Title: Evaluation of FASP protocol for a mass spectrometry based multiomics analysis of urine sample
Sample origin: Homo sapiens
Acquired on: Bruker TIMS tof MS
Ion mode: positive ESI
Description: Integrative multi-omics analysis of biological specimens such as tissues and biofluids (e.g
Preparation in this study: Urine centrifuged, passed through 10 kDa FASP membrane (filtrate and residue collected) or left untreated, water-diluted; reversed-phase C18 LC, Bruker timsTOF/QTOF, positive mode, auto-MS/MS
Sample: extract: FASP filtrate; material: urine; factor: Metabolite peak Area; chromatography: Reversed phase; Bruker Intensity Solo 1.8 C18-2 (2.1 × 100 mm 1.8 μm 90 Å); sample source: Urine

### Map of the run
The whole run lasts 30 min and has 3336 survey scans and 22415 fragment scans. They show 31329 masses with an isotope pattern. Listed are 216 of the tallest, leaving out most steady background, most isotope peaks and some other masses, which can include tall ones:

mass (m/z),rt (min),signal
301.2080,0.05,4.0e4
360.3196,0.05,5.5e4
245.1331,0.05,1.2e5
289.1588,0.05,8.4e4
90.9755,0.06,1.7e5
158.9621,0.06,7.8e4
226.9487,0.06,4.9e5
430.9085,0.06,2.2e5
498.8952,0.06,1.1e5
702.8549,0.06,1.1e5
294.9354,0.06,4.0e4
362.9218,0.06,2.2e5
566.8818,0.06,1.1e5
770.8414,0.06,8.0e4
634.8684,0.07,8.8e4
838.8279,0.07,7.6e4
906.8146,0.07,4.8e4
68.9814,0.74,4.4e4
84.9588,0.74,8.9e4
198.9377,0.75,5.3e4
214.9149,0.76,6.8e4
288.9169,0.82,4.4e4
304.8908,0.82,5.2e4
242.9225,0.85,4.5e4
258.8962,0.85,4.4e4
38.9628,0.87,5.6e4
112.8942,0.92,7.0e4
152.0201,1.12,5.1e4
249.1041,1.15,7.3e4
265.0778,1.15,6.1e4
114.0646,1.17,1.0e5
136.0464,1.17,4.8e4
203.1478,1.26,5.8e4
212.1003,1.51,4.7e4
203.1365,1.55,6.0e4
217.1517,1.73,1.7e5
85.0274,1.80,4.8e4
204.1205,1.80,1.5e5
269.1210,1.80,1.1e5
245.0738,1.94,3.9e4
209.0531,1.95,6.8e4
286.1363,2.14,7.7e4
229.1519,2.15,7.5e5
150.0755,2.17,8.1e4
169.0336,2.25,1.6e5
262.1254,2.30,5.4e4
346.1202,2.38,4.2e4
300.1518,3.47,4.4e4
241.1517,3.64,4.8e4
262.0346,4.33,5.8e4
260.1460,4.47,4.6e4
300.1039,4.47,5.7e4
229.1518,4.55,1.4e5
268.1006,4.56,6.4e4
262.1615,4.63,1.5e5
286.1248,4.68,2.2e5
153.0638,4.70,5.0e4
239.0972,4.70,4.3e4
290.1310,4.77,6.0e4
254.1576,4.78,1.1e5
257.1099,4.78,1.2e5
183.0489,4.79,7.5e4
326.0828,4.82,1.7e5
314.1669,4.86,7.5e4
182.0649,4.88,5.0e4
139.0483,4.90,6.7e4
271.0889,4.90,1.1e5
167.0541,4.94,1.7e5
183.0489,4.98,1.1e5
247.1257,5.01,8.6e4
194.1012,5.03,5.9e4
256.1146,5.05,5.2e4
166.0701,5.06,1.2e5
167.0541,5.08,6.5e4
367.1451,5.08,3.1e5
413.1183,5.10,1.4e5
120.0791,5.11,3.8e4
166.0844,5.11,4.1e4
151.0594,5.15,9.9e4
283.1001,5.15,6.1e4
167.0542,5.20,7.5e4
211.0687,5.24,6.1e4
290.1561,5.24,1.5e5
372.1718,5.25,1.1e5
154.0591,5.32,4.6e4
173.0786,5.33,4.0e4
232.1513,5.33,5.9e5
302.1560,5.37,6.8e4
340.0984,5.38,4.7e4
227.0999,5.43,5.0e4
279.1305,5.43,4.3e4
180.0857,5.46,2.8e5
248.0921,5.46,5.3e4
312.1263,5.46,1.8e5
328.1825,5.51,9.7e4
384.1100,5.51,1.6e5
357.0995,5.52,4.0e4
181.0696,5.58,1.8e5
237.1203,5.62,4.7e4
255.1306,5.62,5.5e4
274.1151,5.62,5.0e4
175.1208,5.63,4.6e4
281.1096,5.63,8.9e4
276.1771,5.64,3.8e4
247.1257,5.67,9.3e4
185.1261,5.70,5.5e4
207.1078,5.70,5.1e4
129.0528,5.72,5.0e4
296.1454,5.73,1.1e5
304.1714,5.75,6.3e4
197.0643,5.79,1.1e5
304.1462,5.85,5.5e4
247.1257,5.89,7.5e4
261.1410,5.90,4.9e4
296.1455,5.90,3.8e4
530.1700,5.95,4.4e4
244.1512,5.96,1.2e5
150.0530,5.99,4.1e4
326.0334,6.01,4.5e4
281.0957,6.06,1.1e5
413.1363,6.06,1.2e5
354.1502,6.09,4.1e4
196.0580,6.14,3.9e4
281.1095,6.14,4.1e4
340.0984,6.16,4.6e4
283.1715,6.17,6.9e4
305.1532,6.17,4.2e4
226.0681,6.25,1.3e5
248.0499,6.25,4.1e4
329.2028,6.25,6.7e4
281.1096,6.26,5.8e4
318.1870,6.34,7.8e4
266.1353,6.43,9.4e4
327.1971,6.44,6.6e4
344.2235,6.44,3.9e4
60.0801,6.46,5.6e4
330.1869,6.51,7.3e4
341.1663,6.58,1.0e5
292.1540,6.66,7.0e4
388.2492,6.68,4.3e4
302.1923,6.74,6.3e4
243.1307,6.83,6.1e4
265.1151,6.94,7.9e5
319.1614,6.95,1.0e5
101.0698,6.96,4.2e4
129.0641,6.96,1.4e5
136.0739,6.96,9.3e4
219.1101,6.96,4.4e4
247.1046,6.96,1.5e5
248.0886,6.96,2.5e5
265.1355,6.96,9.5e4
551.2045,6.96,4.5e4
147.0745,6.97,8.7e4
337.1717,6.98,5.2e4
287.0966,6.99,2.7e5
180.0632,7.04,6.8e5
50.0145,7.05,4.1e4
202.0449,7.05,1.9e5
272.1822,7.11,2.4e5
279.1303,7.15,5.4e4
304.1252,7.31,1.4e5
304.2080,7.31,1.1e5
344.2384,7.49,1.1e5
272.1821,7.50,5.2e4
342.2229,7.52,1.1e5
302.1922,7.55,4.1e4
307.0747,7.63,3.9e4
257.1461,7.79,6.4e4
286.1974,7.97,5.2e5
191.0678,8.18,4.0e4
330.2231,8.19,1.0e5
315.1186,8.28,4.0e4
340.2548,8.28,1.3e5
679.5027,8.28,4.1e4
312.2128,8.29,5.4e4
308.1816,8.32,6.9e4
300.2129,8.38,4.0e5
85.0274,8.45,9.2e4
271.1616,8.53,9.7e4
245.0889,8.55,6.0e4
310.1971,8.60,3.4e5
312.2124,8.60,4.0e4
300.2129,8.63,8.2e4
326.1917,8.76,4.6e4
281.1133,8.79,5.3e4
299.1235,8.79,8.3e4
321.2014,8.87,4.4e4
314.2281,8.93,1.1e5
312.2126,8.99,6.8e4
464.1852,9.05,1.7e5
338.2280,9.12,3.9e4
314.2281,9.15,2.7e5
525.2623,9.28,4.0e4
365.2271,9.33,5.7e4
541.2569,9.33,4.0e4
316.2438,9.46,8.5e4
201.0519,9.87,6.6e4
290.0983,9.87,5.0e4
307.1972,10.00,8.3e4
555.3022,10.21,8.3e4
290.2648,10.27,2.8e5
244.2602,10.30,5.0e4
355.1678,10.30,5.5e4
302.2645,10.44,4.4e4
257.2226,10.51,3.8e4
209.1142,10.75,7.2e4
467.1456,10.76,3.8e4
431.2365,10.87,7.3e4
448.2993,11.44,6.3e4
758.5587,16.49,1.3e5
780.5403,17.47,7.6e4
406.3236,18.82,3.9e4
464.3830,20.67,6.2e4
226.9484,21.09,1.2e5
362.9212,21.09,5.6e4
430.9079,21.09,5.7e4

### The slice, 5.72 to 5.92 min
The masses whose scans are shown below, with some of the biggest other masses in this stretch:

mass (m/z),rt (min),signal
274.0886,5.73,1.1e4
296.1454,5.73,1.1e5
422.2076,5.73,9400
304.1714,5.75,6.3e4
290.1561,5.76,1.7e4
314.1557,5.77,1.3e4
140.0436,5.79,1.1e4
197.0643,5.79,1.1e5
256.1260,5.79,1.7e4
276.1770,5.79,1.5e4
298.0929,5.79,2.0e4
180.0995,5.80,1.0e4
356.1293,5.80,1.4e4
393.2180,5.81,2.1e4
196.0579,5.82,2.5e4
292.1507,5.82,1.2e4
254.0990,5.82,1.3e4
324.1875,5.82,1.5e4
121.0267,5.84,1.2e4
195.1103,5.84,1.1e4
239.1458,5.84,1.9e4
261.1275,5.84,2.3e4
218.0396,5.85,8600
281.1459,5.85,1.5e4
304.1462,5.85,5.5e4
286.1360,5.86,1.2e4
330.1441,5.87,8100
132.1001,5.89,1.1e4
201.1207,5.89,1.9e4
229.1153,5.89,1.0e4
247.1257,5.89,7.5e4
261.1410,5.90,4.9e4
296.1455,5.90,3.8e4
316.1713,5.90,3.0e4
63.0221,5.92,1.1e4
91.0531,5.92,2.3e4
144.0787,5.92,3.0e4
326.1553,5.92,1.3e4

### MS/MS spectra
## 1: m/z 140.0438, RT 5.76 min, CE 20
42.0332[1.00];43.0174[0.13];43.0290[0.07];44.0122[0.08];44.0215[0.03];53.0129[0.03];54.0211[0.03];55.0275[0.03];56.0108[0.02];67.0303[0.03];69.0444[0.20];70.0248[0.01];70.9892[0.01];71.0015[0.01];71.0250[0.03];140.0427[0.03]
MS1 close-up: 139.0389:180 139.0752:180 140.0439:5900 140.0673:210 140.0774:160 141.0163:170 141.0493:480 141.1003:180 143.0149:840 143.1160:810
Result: Ion formula C5H6N3O2+; adduct and structure open. Possibly formed in the source. Estimated probability 1.00.
Peak formulas, by exact mass: 42.0332 C2H4N+ (loss of C3H2N2O2); 43.0174 C2H3O+ (loss of C3H3N3O); 44.0122 CH2NO+ (loss of C4H4N2O); 69.0444 C3H5N2+ (loss of C2HNO2)

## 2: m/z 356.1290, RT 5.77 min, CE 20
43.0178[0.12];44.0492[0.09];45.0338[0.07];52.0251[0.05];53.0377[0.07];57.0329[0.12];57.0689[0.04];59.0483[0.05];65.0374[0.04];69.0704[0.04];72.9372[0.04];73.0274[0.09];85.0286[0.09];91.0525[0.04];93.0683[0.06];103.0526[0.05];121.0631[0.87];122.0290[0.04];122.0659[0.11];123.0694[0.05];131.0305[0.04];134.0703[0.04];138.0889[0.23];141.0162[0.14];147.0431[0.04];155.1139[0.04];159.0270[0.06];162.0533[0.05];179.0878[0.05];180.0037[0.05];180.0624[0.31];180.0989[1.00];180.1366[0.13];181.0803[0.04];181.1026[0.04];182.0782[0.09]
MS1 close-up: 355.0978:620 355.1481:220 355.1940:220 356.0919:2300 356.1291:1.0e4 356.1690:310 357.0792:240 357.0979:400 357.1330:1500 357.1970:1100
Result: Likely formula C16H21NO8 ([M+H]+, ion C16H22NO8+). Estimated probability 0.93. Likely class: Organooxygen compounds.
Peak formulas, by exact mass: 43.0178 C2H3O+; 44.0492 C2H6N+; 45.0338 C2H5O+; 53.0377 C4H5+; 57.0329 C3H5O+; 59.0483 C3H7O+; 65.0374 C5H5+; 73.0274 C3H5O2+; 85.0286 C4H5O2+; 91.0525 C7H7+; 93.0683 C7H9+; 103.0526 C8H7+; 121.0631 C8H9O+; 138.0889 C8H12NO+; 141.0162 C6H5O4+; 147.0431 C9H7O2+; 159.0270 C6H7O5+ (loss of C10H15NO3); 162.0533 C9H8NO2+ (loss of C7H14O6); 180.1366 C11H18NO+ (loss of C5H4O7)
Chance of each structure for C16H21NO8 [M+H]+: CC(=O)NCCc1ccc(OC2OC(C(=O)O)C(O)C(O)C2O)cc1 (in silico) (0.21); something else (0.79)

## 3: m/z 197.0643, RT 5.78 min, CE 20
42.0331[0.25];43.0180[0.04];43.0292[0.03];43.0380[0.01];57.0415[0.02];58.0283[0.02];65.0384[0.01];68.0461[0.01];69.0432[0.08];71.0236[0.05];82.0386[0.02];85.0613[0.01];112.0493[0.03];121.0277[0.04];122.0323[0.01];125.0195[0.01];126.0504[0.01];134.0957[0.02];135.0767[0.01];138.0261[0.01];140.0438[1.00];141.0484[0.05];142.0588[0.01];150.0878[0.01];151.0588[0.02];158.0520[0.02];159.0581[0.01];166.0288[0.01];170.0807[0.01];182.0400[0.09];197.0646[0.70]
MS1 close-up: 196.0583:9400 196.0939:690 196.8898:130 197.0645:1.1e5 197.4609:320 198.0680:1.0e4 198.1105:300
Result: Ion formula C7H9N4O3+; adduct and structure open. Estimated probability 1.00. Likely class: Imidazopyrimidines.
Peak formulas, by exact mass: 42.0331 C2H4N+ (loss of C5H5N3O3); 43.0180 C2H3O+ (loss of C5H6N4O2); 69.0432 C3H5N2+ (loss of C4H4N2O3); 71.0236 C2H3N2O+ (loss of C5H6N2O2); 140.0438 C5H6N3O2+ (loss of C2H3NO); 197.0646 C7H9N4O3+ (precursor)

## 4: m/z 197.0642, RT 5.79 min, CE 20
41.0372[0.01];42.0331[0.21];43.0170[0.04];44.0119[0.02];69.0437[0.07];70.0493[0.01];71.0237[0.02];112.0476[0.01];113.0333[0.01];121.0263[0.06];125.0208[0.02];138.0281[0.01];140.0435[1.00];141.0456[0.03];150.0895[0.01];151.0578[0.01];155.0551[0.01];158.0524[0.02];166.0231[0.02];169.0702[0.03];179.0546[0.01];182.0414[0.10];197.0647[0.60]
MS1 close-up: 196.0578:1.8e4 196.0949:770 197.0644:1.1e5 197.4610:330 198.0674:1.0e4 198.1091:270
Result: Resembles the [M+H]+ spectrum of Isocaffeine (Cn1c(=O)c2ncn(C)c2n(C)c1=O, m/z 195.0877); the precursor differs by +O -CH2. Likely C7H8N4O3, observed as [M+H]+. Treat the relationship as a lead only.
Peak formulas, by exact mass: 42.0331 C2H4N+ (loss of C5H5N3O3); 44.0119 CH2NO+ (loss of C6H7N3O2); 69.0437 C3H5N2+ (loss of C4H4N2O3); 71.0237 C2H3N2O+ (loss of C5H6N2O2); 113.0333 C4H5N2O2+ (loss of C3H4N2O); 138.0281 C5H4N3O2+ (loss of C2H5NO); 140.0435 C5H6N3O2+ (loss of C2H3NO); 197.0647 C7H9N4O3+ (precursor)

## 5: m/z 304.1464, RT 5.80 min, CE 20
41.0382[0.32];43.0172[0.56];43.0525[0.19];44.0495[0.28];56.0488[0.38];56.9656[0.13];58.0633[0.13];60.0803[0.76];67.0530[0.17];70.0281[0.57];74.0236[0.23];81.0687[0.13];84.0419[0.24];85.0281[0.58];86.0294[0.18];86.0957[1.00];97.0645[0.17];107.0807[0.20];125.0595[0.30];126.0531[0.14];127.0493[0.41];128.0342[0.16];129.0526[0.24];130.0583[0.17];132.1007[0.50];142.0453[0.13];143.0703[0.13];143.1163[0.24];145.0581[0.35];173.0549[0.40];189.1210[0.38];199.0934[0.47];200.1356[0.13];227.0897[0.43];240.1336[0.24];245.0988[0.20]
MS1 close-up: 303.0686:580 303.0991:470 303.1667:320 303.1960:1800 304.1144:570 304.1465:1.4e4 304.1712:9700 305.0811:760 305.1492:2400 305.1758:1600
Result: Likely formula C12H21N3O6 ([M+H]+, ion C12H22N3O6+). Estimated probability 0.96.
Peak formulas, by exact mass: 41.0382 C3H5+; 43.0172 C2H3O+; 43.0525 C3H7+; 44.0495 C2H6N+; 56.0488 C3H6N+; 58.0633 C3H8N+; 60.0803 C3H10N+; 67.0530 C5H7+; 70.0281 C3H4NO+; 74.0236 C2H4NO2+; 81.0687 C6H9+; 85.0281 C4H5O2+; 86.0957 C5H12N+; 97.0645 C6H9O+; 107.0807 C3H11N2O2+ (loss of C9H11NO4); 125.0595 C7H9O2+ (loss of C5H13N3O4); 126.0531 C6H8NO2+ (loss of C6H14N2O4); 127.0493 C5H7N2O2+ (loss of C7H15NO4); 128.0342 C5H6NO3+ (loss of C7H16N2O3); 132.1007 C6H14NO2+ (loss of C6H8N2O4); 143.0703 C7H11O3+ (loss of C5H11N3O3); 143.1163 C7H15N2O+ (loss of C5H7NO5); 145.0581 C5H9N2O3+ (loss of C7H13NO3); 173.0549 C6H9N2O4+ (loss of C6H13NO2); 189.1210 C8H17N2O3+ (loss of C4H5NO3); 227.0897 C11H15O5+ (loss of CH7N3O); 240.1336 C11H18N3O3+ (loss of CH2O2 + H2O); 245.0988 C11H17O6+ (loss of CH5N3)

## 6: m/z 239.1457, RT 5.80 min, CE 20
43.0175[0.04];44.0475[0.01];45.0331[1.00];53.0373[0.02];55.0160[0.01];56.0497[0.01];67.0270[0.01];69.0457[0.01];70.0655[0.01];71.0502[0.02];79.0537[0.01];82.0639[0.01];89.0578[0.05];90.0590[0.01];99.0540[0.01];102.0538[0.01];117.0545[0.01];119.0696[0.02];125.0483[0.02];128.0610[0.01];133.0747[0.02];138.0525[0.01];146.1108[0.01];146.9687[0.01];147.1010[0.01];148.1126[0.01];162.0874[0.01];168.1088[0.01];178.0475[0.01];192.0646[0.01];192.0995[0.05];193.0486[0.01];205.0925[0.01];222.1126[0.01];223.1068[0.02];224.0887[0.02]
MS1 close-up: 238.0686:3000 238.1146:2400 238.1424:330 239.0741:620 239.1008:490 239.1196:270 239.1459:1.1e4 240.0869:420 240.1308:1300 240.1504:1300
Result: Likely formula C10H22O6 ([M+H]+, ion C10H23O6+). Estimated probability 0.94.
Peak formulas, by exact mass: 45.0331 C2H5O+ (loss of C8H18O5); 89.0578 C4H9O2+ (loss of C6H14O4)
Chance of each structure for C10H22O6 [M+H]+: pentaethylene glycol, OCCOCCOCCOCCOCCO (0.24); something else (0.76)

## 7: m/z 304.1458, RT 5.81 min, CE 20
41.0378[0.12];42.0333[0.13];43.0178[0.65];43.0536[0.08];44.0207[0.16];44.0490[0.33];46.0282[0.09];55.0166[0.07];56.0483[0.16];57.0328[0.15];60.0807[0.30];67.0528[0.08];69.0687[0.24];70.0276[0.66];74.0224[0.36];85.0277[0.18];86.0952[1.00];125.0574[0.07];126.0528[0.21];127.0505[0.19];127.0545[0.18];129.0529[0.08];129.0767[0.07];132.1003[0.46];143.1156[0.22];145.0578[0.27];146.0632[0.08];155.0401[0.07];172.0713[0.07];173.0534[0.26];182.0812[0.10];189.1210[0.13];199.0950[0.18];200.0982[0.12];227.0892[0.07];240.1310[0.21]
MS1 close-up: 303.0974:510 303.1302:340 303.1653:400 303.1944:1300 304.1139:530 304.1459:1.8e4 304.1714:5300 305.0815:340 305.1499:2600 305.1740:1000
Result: Likely formula C12H21N3O6 ([M+H]+, ion C12H22N3O6+). Estimated probability 0.98.
Peak formulas, by exact mass: 41.0378 C3H5+; 42.0333 C2H4N+; 43.0178 C2H3O+; 43.0536 C3H7+; 44.0490 C2H6N+; 46.0282 CH4NO+; 55.0166 C3H3O+; 56.0483 C3H6N+; 57.0328 C3H5O+; 60.0807 C3H10N+; 67.0528 C5H7+; 69.0687 C5H9+; 70.0276 C3H4NO+; 74.0224 C2H4NO2+; 85.0277 C4H5O2+; 86.0952 C5H12N+; 126.0528 C6H8NO2+ (loss of C6H14N2O4); 127.0505 C5H7N2O2+ (loss of C7H15NO4); 127.0545 C10H7+; 129.0529 C6H9O3+ (loss of C6H13N3O3); 132.1003 C6H14NO2+ (loss of C6H8N2O4); 143.1156 C7H15N2O+ (loss of C5H7NO5); 172.0713 C6H10N3O3+ (loss of C6H12O3); 173.0534 C6H9N2O4+ (loss of C6H13NO2); 182.0812 C9H12NO3+ (loss of C3H10N2O3); 189.1210 C8H17N2O3+ (loss of C4H5NO3); 199.0950 C10H15O4+ (loss of C2H7N3O2); 227.0892 C11H15O5+ (loss of CH7N3O)

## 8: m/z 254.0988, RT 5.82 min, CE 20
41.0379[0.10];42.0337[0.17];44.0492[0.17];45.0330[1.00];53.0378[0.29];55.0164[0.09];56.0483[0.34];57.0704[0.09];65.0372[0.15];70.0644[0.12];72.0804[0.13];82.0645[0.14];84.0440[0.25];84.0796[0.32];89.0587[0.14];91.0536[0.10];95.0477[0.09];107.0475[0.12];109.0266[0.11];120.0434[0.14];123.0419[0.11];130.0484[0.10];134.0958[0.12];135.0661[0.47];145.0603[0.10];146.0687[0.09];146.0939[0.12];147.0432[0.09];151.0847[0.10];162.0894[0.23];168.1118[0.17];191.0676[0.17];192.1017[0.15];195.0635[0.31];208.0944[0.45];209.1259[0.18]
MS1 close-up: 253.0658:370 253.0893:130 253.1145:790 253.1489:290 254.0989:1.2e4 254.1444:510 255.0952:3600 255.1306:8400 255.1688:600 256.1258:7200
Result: Likely formula C12H15NO5 ([M+H]+, ion C12H16NO5+). Estimated probability 0.95.
Peak formulas, by exact mass: 41.0379 C3H5+; 42.0337 C2H4N+; 44.0492 C2H6N+; 45.0330 C2H5O+; 53.0378 C4H5+; 55.0164 C3H3O+ (loss of C9H13NO4); 56.0483 C3H6N+ (loss of C9H10O5); 57.0704 C4H9+ (loss of C8H7NO5); 65.0372 C5H5+ (loss of C7H11NO5); 70.0644 C4H8N+ (loss of C8H8O5); 72.0804 C4H10N+ (loss of C8H6O5); 82.0645 C5H8N+ (loss of C7H8O5); 84.0440 C4H6NO+ (loss of C8H10O4); 84.0796 C5H10N+ (loss of C7H6O5); 89.0587 C4H9O2+ (loss of C8H7NO3); 91.0536 C7H7+ (loss of C5H9NO5); 95.0477 C6H7O+ (loss of C6H9NO4); 107.0475 C7H7O+ (loss of C5H9NO4); 109.0266 C6H5O2+ (loss of C6H11NO3); 120.0434 C7H6NO+ (loss of C5H10O4); 123.0419 C7H7O2+ (loss of C5H9NO3); 130.0484 C5H8NO3+ (loss of C7H8O2); 134.0958 C9H12N+ (loss of C3H4O5); 135.0661 C5H11O4+ (loss of C7H5NO); 146.0939 C10H12N+ (loss of C2H4O5); 147.0432 C9H7O2+ (loss of C3H9NO3); 162.0894 C10H12NO+ (loss of C2H4O4); 191.0676 C11H11O3+ (loss of CH5NO2); 192.1017 C11H14NO2+ (loss of CH2O3); 195.0635 C10H11O4+ (loss of C2H5NO); 208.0944 C11H14NO3+ (loss of CH2O2)

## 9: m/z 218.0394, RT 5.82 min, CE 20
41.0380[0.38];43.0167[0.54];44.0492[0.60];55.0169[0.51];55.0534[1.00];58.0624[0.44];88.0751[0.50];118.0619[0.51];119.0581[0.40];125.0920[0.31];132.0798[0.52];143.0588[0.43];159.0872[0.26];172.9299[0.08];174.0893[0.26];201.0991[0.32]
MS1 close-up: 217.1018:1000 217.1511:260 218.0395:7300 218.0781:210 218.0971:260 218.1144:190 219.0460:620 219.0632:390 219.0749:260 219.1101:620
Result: Likely formula C9H9NO4 ([M+Na]+, ion C9H9NNaO4+). This ion alone may not settle the call. Estimated probability 0.90.
Peak formulas, by exact mass: 41.0380 C3H5+ (loss of C6H4NNaO4); 43.0167 C2H3O+ (loss of C7H6NNaO3); 44.0492 C2H6N+ (loss of C7H3NaO4); 55.0534 C4H7+ (loss of C5H2NNaO4); 118.0619 C6H9NNa+ (loss of C3O4)

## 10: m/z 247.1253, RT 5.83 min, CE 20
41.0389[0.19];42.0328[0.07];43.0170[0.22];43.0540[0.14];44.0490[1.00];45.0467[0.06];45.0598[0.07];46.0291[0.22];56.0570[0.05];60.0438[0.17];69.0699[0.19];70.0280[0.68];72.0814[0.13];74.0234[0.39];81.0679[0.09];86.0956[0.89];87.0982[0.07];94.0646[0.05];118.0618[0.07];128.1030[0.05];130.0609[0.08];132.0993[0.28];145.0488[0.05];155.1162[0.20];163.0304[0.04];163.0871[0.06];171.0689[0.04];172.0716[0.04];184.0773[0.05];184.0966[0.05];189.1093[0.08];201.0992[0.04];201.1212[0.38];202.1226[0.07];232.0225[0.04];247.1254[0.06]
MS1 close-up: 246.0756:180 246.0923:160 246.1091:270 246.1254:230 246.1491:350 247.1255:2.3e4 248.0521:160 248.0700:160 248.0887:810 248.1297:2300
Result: Likely formula C10H18N2O5 ([M+H]+, ion C10H19N2O5+). Estimated probability 0.96.
Peak formulas, by exact mass: 41.0389 C3H5+; 42.0328 C2H4N+; 43.0170 C2H3O+; 43.0540 C3H7+; 44.0490 C2H6N+; 46.0291 CH4NO+; 60.0438 C2H6NO+ (loss of C8H13NO4); 69.0699 C5H9+ (loss of C5H10N2O5); 70.0280 C3H4NO+ (loss of C7H15NO4); 72.0814 C4H10N+ (loss of C6H9NO5); 74.0234 C2H4NO2+ (loss of C8H15NO3); 81.0679 C6H9+ (loss of C4H10N2O5); 86.0956 C5H12N+ (loss of C5H7NO5); 94.0646 C6H8N+ (loss of C4H11NO5); 145.0488 C6H9O4+ (loss of C4H10N2O); 155.1162 C8H15N2O+ (loss of C2H4O4); 163.0871 C9H11N2O+; 184.0966 C9H14NO3+ (loss of CH5NO2); 189.1093 C9H17O4+ (loss of CH2N2O); 201.1212 C9H17N2O3+ (loss of CH2O2); 247.1254 C10H19N2O5+ (precursor)
Chance of each structure for C10H18N2O5 [M+H]+: beta-Aspartylleucine, CC(C)CC(NC(=O)CC(N)C(=O)O)C(=O)O (0.35); something else (0.65)

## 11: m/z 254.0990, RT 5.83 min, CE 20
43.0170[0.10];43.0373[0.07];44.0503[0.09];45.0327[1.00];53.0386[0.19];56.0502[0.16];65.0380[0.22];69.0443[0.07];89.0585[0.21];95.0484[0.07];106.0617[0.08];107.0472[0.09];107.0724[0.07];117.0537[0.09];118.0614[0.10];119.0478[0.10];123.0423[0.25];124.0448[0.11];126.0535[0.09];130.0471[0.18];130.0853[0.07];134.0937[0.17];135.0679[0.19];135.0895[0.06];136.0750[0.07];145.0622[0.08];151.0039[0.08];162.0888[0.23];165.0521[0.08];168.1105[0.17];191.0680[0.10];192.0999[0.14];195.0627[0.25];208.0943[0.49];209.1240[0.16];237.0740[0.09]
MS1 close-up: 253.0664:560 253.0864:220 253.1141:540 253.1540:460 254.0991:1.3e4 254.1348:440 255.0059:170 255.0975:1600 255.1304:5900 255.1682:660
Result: Likely formula C12H15NO5 ([M+H]+, ion C12H16NO5+). Estimated probability 0.94. Likely class: Carboxylic acids and derivatives.
Peak formulas, by exact mass: 43.0170 C2H3O+; 44.0503 C2H6N+; 45.0327 C2H5O+; 53.0386 C4H5+; 56.0502 C3H6N+ (loss of C9H10O5); 65.0380 C5H5+ (loss of C7H11NO5); 89.0585 C4H9O2+ (loss of C8H7NO3); 95.0484 C6H7O+ (loss of C6H9NO4); 107.0472 C7H7O+ (loss of C5H9NO4); 117.0537 C5H9O3+ (loss of C7H7NO2); 119.0478 C8H7O+ (loss of C4H9NO4); 123.0423 C7H7O2+ (loss of C5H9NO3); 126.0535 C6H8NO2+ (loss of C6H8O3); 130.0853 C6H12NO2+ (loss of C6H4O3); 136.0750 C8H10NO+ (loss of C4H6O4); 145.0622 C10H9O+ (loss of C2H7NO4); 162.0888 C10H12NO+ (loss of C2H4O4); 165.0521 C9H9O3+ (loss of C3H7NO2); 191.0680 C11H11O3+ (loss of CH5NO2); 192.0999 C11H14NO2+ (loss of CH2O3); 195.0627 C10H11O4+ (loss of C2H5NO); 208.0943 C11H14NO3+ (loss of CH2O2); 237.0740 C12H13O5+ (loss of NH3)

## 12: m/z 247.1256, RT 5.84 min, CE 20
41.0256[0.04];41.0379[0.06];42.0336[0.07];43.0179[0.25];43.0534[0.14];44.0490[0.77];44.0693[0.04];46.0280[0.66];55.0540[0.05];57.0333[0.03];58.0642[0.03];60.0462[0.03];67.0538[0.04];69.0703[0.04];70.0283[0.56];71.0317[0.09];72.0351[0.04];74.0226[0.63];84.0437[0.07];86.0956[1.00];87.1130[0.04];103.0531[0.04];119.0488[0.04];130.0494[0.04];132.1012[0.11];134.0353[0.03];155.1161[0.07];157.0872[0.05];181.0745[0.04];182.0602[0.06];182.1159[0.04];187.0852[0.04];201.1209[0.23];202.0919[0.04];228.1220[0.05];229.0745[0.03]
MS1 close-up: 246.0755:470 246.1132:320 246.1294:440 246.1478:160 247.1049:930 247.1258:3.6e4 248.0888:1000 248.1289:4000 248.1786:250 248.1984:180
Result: Likely formula C10H18N2O5 ([M+H]+, ion C10H19N2O5+). Estimated probability 0.97.
Peak formulas, by exact mass: 41.0379 C3H5+; 42.0336 C2H4N+; 43.0179 C2H3O+; 43.0534 C3H7+; 44.0490 C2H6N+; 46.0280 CH4NO+; 55.0540 C4H7+ (loss of C6H12N2O5); 67.0538 C5H7+ (loss of C5H12N2O5); 69.0703 C5H9+ (loss of C5H10N2O5); 70.0283 C3H4NO+ (loss of C7H15NO4); 74.0226 C2H4NO2+ (loss of C8H15NO3); 84.0437 C4H6NO+ (loss of C6H13NO4); 86.0956 C5H12N+ (loss of C5H7NO5); 132.1012 C6H14NO2+ (loss of C4H5NO3); 155.1161 C8H15N2O+ (loss of C2H4O4); 201.1209 C9H17N2O3+ (loss of CH2O2)
Chance of each structure for C10H18N2O5 [M+H]+: beta-Aspartylleucine, CC(C)CC(NC(=O)CC(N)C(=O)O)C(=O)O (0.35); something else (0.65)

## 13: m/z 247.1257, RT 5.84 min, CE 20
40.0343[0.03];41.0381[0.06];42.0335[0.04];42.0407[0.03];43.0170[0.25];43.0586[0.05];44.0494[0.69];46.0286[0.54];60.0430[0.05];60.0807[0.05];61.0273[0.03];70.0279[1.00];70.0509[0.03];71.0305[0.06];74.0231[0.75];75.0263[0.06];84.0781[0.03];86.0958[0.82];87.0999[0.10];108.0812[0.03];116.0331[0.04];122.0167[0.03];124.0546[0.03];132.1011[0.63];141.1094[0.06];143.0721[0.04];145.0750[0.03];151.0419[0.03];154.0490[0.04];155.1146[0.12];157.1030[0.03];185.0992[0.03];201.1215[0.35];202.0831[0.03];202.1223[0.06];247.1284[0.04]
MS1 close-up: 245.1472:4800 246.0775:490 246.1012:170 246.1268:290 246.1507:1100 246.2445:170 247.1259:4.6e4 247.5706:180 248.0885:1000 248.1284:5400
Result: Likely formula C10H18N2O5 ([M+H]+, ion C10H19N2O5+). Estimated probability 0.98.
Peak formulas, by exact mass: 41.0381 C3H5+; 42.0335 C2H4N+; 43.0170 C2H3O+; 44.0494 C2H6N+; 46.0286 CH4NO+; 60.0430 C2H6NO+ (loss of C8H13NO4); 60.0807 C3H10N+ (loss of C7H9NO5); 70.0279 C3H4NO+ (loss of C7H15NO4); 74.0231 C2H4NO2+ (loss of C8H15NO3); 86.0958 C5H12N+ (loss of C5H7NO5); 132.1011 C6H14NO2+ (loss of C4H5NO3); 201.1215 C9H17N2O3+ (loss of CH2O2); 247.1284 C10H19N2O5+ (precursor)
Chance of each structure for C10H18N2O5 [M+H]+: beta-Aspartylleucine, CC(C)CC(NC(=O)CC(N)C(=O)O)C(=O)O (0.35); something else (0.65)

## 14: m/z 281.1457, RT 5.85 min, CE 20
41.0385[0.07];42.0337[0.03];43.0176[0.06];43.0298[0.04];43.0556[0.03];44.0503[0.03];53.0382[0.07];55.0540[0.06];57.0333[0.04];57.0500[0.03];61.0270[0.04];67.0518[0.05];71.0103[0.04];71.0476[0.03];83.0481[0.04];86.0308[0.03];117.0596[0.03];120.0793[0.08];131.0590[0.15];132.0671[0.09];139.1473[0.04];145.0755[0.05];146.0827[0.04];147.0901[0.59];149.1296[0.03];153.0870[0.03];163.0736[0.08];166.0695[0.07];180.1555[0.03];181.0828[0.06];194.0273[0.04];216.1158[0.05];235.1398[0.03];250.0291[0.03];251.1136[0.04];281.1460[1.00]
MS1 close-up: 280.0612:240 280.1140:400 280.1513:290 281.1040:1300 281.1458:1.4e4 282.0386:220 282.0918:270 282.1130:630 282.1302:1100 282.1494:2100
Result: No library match. Ranked ion formulas (unconfirmed): C14H21N2O4+ 0.41. By mass alone: 139.1473 C10H19+, 61.0270 C2H5O2+, 57.0333 C3H5O+, 55.0540 C4H7+, 44.0503 C2H6N+, 43.0176 C2H3O+, 41.0385 C3H5+.

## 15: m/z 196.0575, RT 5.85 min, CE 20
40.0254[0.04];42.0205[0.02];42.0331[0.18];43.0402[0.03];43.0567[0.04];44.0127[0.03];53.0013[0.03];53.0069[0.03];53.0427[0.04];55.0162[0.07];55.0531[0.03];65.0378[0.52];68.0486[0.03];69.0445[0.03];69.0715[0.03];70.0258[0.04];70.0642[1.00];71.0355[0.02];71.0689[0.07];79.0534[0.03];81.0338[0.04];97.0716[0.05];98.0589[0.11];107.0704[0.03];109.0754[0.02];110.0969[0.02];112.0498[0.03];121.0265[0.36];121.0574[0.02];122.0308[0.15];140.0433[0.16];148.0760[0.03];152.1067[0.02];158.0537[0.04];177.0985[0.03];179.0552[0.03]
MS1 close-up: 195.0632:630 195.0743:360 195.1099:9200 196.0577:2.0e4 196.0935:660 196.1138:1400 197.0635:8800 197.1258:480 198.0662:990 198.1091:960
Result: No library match. No formula scored well. Losses from the precursor: C2H5NO2 to 121.0265. By mass alone: 70.0642 C4H8N+, 55.0162 C3H3O+, 42.0331 C2H4N+.

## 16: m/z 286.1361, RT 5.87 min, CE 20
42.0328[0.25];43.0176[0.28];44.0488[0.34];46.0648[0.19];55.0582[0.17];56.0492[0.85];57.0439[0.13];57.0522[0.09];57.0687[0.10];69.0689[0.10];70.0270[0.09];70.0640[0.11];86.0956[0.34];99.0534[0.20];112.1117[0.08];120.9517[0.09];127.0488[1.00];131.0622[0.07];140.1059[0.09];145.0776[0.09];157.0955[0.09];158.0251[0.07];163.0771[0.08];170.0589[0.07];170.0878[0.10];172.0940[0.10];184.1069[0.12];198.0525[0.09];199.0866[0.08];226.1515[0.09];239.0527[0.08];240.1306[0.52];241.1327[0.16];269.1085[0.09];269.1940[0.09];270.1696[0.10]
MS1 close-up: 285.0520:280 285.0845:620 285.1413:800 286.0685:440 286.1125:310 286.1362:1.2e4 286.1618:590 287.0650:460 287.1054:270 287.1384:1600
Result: Tentative composition C12H20N3O5+. A better scan would help confirm this. Estimated probability 0.72.
Peak formulas, by exact mass: 42.0328 C2H4N+; 43.0176 C2H3O+; 44.0488 C2H6N+; 46.0648 C2H8N+; 56.0492 C3H6N+; 57.0439 C2H5N2+; 57.0687 C4H9+; 69.0689 C5H9+; 70.0270 C3H4NO+; 70.0640 C4H8N+; 86.0956 C5H12N+; 99.0534 C4H7N2O+ (loss of C8H13NO4); 112.1117 C7H14N+ (loss of C5H6N2O5); 127.0488 C5H7N2O2+ (loss of C7H13NO3); 140.1059 C8H14NO+ (loss of C4H6N2O4); 157.0955 C7H13N2O2+ (loss of C5H7NO3); 170.0589 C11H8NO+; 172.0940 C8H14NO3+ (loss of C4H6N2O2); 184.1069 C8H14N3O2+ (loss of C4H6O3); 240.1306 C11H18N3O3+ (loss of CH2O2)

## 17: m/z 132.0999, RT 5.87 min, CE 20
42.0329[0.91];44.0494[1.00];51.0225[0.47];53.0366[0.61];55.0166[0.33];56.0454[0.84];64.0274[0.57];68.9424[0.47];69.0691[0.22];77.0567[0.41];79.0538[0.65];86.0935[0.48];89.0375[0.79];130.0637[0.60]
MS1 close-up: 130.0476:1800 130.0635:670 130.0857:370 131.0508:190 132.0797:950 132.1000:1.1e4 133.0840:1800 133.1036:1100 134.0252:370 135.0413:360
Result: Comes out with scan 12, whose fragments include this mass, so it may be a piece broken off in the ion source. Without that clue: Tentative composition C6H14NO2+. Estimated probability 0.79.
Peak formulas, by exact mass: 42.0329 C2H4N+ (loss of C4H10O2); 44.0494 C2H6N+ (loss of C4H8O2); 51.0225 C4H3+; 53.0366 C4H5+; 55.0166 C3H3O+; 69.0691 C5H9+ (loss of CH5NO2); 79.0538 C6H7+ (loss of 2 H2O + NH3)

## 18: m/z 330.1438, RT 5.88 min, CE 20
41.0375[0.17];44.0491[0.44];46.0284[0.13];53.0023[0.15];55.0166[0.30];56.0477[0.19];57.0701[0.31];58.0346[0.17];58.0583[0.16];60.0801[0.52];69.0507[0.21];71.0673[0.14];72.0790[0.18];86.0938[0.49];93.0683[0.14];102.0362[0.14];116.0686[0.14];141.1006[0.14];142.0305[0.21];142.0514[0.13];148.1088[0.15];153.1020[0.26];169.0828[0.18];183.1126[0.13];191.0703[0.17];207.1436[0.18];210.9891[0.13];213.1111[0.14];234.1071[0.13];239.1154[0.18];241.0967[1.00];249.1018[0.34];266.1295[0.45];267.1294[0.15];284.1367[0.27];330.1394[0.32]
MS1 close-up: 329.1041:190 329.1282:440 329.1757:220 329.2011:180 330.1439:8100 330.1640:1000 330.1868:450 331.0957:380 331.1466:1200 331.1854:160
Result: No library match. No formula scored well. Losses from the precursor: CH2O2 to 284.1367, CH2O2 + H2O to 266.1295. By mass alone: 116.0686 C5H10NO2+, 72.0790 C4H10N+, 60.0801 C3H10N+, 57.0701 C4H9+, 56.0477 C3H6N+, 55.0166 C3H3O+, 44.0491 C2H6N+, 41.0375 C3H5+.

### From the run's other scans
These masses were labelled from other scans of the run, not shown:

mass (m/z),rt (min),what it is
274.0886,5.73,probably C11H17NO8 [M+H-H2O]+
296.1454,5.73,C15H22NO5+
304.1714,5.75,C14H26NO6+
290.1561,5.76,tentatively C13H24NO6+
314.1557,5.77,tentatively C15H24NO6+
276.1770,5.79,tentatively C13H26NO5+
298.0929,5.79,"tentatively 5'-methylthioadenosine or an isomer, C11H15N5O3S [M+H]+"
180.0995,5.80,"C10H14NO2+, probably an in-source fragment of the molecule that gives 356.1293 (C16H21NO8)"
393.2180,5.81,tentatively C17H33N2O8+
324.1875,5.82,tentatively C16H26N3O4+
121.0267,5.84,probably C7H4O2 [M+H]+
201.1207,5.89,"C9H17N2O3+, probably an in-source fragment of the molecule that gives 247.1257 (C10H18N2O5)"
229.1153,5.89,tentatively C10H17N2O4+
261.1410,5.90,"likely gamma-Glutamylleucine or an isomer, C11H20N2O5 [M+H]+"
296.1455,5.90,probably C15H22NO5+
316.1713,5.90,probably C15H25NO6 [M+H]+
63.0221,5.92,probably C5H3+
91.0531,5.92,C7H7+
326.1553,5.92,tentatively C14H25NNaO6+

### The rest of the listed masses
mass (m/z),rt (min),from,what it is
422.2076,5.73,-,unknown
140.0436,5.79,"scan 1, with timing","C5H6N3O2+, probably an in-source fragment of the molecule that gives 197.0643 (C7H8N4O3)"
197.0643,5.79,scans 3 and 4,probably C7H8N4O3 [M+H]+
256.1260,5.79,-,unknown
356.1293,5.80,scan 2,probably C16H21NO8 [M+H]+
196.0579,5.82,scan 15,unknown
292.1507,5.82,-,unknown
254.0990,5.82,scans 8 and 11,probably C12H15NO5 [M+H]+
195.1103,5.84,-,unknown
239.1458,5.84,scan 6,"probably C10H22O6 [M+H]+, in a PEG-type series, so probably a contaminant"
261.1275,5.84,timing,"probably [M+Na]+ of the molecule that gives 239.1458 (C10H22O6), in a PEG-type series, so probably a contaminant"
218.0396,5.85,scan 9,probably C9H9NO4 [M+Na]+
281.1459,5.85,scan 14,unknown
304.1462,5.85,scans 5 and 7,probably C12H21N3O6 [M+H]+
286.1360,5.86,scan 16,tentatively C12H20N3O5+
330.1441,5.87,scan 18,unknown
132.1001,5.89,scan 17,tentatively C6H14NO2+
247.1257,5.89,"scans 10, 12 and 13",probably C10H18N2O5 [M+H]+
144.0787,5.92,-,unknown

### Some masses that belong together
- At 5.79 min, 2 masses probably come from one molecule, C7H8N4O3: 197.0643 [M+H]+ and 140.0436 fragment.
- At 5.80 min, 2 masses probably come from one molecule, C16H21NO8: 356.1293 [M+H]+ and 180.0995 fragment.
- At 5.84 min, 2 masses probably come from one molecule, C10H22O6, in a PEG-type series, so probably a contaminant: 239.1458 [M+H]+ and 261.1275 [M+Na]+.
- At 5.89 min, 2 masses probably come from one molecule, C10H18N2O5: 247.1257 [M+H]+ and 201.1207 fragment.